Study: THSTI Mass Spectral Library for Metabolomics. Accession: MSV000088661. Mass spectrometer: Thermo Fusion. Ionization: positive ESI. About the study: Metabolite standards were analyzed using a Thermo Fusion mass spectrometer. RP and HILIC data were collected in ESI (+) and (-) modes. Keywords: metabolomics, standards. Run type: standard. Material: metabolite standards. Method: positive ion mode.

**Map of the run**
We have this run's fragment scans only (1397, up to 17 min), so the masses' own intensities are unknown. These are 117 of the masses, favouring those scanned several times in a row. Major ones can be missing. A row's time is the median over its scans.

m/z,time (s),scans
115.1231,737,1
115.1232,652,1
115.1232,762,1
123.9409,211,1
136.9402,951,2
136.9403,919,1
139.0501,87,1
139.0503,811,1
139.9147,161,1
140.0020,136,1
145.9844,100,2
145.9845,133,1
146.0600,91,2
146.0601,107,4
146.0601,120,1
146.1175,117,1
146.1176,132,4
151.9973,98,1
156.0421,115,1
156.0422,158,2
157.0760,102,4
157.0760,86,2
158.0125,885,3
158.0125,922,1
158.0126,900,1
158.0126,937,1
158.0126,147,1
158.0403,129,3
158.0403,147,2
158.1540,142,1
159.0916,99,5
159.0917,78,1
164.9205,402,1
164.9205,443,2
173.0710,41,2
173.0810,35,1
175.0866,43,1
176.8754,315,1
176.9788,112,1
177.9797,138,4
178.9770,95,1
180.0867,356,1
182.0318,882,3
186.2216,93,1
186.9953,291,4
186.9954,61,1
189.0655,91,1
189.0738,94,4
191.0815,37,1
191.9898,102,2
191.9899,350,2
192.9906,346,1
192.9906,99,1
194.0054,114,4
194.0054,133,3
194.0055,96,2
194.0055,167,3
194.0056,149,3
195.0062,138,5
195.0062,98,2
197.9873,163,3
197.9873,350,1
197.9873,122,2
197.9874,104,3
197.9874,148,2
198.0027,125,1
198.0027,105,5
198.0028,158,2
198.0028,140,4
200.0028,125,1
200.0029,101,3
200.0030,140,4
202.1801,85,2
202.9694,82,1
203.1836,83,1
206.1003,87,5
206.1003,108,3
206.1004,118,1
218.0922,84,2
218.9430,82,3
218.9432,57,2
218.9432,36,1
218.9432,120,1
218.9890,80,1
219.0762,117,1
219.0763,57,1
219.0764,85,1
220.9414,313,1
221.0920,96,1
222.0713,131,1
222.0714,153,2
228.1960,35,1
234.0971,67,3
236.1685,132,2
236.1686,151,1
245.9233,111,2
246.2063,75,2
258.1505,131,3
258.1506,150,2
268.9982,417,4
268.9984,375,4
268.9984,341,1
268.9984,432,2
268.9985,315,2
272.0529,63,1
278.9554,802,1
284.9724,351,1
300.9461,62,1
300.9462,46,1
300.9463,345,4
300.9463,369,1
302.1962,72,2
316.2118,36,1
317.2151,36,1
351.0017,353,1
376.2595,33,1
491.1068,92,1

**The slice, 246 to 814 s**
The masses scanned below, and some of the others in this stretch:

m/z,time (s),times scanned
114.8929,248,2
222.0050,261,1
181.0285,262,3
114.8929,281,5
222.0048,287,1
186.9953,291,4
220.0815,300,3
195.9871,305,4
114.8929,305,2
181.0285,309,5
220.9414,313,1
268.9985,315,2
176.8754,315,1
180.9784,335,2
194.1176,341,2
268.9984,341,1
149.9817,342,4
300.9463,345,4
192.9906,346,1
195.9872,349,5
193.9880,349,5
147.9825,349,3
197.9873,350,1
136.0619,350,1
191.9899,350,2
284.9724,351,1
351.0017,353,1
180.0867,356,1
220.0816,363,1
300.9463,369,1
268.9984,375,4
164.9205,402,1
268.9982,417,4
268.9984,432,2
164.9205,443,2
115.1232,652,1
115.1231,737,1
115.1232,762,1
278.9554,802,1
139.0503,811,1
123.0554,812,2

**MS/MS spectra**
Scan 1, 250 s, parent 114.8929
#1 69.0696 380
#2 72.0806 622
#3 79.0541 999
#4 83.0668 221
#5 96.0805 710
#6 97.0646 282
No confident formula. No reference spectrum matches.

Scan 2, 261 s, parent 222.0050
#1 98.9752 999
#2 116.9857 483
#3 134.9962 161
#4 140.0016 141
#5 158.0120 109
Reads as calcium adduct ion (CaC6H9NO4Na+).

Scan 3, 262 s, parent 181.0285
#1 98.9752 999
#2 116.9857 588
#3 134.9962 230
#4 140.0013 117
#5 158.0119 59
Reads as calcium adduct ion (CaC6H9N2O2+).

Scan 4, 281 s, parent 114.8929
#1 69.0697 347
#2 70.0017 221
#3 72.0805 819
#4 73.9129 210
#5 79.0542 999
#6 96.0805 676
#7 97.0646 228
No confident formula. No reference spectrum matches.

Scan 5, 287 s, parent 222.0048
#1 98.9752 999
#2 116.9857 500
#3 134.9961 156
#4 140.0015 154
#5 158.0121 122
Reads as calcium adduct ion (CaC6H9NO4Na+).

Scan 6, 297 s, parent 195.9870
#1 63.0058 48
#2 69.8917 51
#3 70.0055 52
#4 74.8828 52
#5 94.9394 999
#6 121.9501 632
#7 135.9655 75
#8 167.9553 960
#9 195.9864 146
Reads as inorganic or metal-containing ion.

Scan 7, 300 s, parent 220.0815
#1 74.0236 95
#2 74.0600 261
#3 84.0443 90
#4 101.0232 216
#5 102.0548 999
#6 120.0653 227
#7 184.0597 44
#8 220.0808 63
[M+H]+ of O-succinyl-homoserine (C8H13NO6); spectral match. NC(CCOC(=O)CCC(=O)O)C(=O)O.
Peaks: m/z 74.0236 C2H4NO2+ (C6H10O4 lost); m/z 74.0600 C3H8NO+ (C5H6O5 lost); m/z 84.0443 C4H6NO+ (C4H8O5 lost); m/z 101.0232 C4H5O3+ (piece *C(=O)CCC(=O)O); m/z 102.0548 C4H8NO2+ (piece *CCC(N)C(=O)O); m/z 120.0653 C4H10NO3+ (piece *OCCC(N)C(=O)O); m/z 220.0808 C8H14NO6+ (precursor)

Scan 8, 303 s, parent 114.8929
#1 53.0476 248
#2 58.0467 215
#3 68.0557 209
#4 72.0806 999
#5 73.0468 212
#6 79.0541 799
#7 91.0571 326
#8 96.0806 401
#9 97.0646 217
No confident formula. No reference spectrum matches.

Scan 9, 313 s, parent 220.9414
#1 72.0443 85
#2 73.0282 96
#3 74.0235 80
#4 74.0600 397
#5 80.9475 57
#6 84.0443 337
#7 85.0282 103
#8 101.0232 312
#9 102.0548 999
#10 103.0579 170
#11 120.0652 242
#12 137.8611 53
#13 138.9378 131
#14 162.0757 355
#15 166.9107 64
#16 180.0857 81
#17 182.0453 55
No confident formula. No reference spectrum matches.

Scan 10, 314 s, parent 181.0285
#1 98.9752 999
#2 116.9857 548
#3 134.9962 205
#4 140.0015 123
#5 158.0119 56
Reads as calcium adduct ion (CaC6H9N2O2+).

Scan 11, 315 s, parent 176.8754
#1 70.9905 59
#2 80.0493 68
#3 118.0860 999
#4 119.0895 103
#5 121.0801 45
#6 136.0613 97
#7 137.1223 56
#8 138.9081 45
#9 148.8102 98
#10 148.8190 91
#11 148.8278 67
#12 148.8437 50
No confident formula. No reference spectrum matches.

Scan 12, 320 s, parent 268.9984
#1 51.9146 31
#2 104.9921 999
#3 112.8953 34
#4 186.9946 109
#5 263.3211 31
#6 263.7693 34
Reads as salt cluster ion (C6H9O6Na4+).

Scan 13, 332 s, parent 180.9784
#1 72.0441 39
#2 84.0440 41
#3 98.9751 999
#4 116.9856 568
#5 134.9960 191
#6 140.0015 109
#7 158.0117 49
Reads as inorganic or metal-containing ion.

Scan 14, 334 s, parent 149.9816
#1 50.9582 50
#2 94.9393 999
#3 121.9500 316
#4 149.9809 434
Reads as inorganic or metal-containing ion. A better scan would help confirm this.

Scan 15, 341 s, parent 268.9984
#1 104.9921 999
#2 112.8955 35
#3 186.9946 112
Reads as salt cluster ion (C6H9O6Na4+).

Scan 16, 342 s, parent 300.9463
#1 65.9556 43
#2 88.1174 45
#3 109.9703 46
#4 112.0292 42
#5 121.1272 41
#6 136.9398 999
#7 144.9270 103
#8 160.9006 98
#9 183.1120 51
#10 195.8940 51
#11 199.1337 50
Reads as salt cluster ion (C6H9O6Na2K2+). A better scan would help confirm this.

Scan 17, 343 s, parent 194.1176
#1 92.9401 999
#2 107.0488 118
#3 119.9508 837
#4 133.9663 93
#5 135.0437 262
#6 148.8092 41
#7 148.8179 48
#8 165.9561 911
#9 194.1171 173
Tentative composition C11H16NO2+. Much of the strong signal is not assigned to this ion.

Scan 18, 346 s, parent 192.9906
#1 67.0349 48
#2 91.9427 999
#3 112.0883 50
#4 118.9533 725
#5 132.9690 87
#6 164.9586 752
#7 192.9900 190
Reads as inorganic or metal-containing ion.

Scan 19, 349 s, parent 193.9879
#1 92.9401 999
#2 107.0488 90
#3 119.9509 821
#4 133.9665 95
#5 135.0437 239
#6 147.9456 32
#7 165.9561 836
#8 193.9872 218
Reads as inorganic or metal-containing ion.

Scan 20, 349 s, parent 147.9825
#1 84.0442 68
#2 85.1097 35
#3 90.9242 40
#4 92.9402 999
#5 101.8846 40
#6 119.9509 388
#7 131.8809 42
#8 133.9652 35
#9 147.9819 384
Reads as iron adduct ion (FeC4H7NNa+).

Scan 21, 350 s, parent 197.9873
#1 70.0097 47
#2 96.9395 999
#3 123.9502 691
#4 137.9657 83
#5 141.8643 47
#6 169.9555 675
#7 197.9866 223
Reads as inorganic or metal-containing ion.

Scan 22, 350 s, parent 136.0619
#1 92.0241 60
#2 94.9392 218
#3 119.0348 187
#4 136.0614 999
Composition C5H6N5+; not identified further.
Peaks: m/z 92.0241 C4H2N3+ (CH4N2 lost); m/z 119.0348 C5H3N4+ (NH3 lost); m/z 136.0614 C5H6N5+ (precursor)

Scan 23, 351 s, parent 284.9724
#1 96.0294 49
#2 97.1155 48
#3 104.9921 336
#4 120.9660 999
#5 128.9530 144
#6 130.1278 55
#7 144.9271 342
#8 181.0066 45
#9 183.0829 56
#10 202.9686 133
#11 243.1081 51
Reads as inorganic or metal-containing ion.

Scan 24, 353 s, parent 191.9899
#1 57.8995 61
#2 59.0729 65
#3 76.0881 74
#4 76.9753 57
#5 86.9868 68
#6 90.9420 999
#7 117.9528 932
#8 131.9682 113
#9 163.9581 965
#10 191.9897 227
Reads as inorganic or metal-containing ion.

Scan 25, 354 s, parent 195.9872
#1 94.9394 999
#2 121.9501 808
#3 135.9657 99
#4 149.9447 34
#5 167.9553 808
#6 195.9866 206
Reads as inorganic or metal-containing ion.

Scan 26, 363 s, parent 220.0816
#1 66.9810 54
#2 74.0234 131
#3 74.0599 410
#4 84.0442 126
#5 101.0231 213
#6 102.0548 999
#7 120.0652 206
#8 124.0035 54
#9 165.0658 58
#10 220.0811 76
Neutral formula C8H13NO6 ([M+H]+); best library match O-succinyl-homoserine, SMILES O=C(O)CCC(=O)OCCC(N)C(=O)O.
Peaks: m/z 74.0234 C2H4NO2+ (C6H10O4 lost); m/z 74.0599 C3H8NO+ (C5H6O5 lost); m/z 84.0442 C4H6NO+ (C4H8O5 lost); m/z 101.0231 C4H5O3+ (piece *C(=O)CCC(=O)O); m/z 102.0548 C4H8NO2+ (piece *CCC(N)C(=O)O); m/z 120.0652 C4H10NO3+ (piece *OCCC(N)C(=O)O); m/z 220.0811 C8H14NO6+ (precursor)

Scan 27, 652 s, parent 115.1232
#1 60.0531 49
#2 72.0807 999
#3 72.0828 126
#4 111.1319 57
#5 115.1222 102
Composition C6H15N2+; not identified further.
Peaks: m/z 72.0807 C4H10N+ (C2H5N lost); m/z 115.1222 C6H15N2+ (precursor)

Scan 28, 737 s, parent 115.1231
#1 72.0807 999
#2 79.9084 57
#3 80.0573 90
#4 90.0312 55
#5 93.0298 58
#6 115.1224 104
Composition C6H15N2+; not identified further.
Peaks: m/z 72.0807 C4H10N+ (C2H5N lost); m/z 115.1224 C6H15N2+ (precursor)

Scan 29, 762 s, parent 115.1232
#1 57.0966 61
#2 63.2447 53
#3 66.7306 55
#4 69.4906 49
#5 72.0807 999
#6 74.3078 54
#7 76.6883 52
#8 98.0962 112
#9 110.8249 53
Composition C6H15N2+; not identified further.
Peaks: m/z 72.0807 C4H10N+ (C2H5N lost); m/z 98.0962 C6H12N+ (NH3 lost)

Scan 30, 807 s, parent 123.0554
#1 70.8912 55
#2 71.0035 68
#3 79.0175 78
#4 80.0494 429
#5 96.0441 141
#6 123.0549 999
Ion C6H7N2O+, likely [M+H]+ of C6H6N2O; structure open.
Peaks: m/z 79.0175 C5H3O+ (CH4N2 lost); m/z 80.0494 C5H6N+ (HNCO lost); m/z 96.0441 C5H6NO+ (HCN lost); m/z 123.0549 C6H7N2O+ (precursor)

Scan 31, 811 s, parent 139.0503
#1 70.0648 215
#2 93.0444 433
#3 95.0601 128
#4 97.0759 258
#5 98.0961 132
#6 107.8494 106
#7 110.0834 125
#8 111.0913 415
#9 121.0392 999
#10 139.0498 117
Ion C6H7N2O2+, likely [M+H]+ of C6H6N2O2; structure open.
Ranked candidates for C6H6N2O2 [M+H]+: 36% Urocanic acid, O=C(O)C=Cc1cnc[nH]1; 5% 2-aminonicotinic acid, Nc1ncccc1C(=O)O; 59% none of these
Peaks: m/z 93.0444 C5H5N2+ (CH2O2 lost); m/z 95.0601 C5H7N2+ (CO2 lost); m/z 121.0392 C6H5N2O+ (H2O lost); m/z 139.0498 C6H7N2O2+ (precursor)

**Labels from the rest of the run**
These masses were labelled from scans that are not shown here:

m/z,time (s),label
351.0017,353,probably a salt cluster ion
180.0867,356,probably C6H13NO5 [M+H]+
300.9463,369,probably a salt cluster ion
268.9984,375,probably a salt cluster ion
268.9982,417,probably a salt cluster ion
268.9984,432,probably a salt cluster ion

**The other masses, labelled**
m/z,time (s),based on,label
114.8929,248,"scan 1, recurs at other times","unlabelled (perhaps background, or a peak's tail)"
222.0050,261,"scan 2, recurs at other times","probably a calcium adduct ion (perhaps background, or a peak's tail)"
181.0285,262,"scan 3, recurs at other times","probably a calcium adduct ion (perhaps background, or a peak's tail)"
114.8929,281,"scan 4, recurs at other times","unlabelled (perhaps background, or a peak's tail)"
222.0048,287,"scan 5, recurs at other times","probably a calcium adduct ion (perhaps background, or a peak's tail)"
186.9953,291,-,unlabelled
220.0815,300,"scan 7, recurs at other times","putatively O-succinyl-homoserine, C8H13NO6 [M+H]+ (perhaps background, or a peak's tail)"
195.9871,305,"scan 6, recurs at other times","probably an inorganic or metal-containing ion (perhaps background, or a peak's tail)"
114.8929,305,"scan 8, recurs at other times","unlabelled (perhaps background, or a peak's tail)"
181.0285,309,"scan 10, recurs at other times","probably a calcium adduct ion (perhaps background, or a peak's tail)"
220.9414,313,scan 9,unlabelled
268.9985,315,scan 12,probably a salt cluster ion
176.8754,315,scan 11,unlabelled
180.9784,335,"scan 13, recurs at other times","probably an inorganic or metal-containing ion (perhaps background, or a peak's tail)"
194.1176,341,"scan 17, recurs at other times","tentatively C11H16NO2+ (the spectrum may be mixed) (perhaps background, or a peak's tail)"
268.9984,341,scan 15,probably a salt cluster ion
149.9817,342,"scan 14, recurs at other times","probably an inorganic or metal-containing ion (perhaps background, or a peak's tail)"
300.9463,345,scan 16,probably a salt cluster ion
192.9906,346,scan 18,probably an inorganic or metal-containing ion
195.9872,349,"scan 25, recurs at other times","probably an inorganic or metal-containing ion (perhaps background, or a peak's tail)"
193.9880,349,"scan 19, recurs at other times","probably an inorganic or metal-containing ion (perhaps background, or a peak's tail)"
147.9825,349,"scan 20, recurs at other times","probably an iron adduct ion (perhaps background, or a peak's tail)"
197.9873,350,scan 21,probably an inorganic or metal-containing ion
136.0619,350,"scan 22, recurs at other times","C5H6N5+ (perhaps background, or a peak's tail)"
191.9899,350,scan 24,probably an inorganic or metal-containing ion
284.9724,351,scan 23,probably an inorganic or metal-containing ion
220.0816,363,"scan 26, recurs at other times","putatively O-succinyl-homoserine, C8H13NO6 [M+H]+ (perhaps background, or a peak's tail)"
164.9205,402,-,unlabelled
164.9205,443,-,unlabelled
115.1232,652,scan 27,C6H15N2+
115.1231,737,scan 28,C6H15N2+
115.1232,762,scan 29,C6H15N2+
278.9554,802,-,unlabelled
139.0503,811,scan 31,probably C6H6N2O2 [M+H]+
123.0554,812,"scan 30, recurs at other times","probably C6H6N2O [M+H]+ (perhaps background, or a peak's tail)"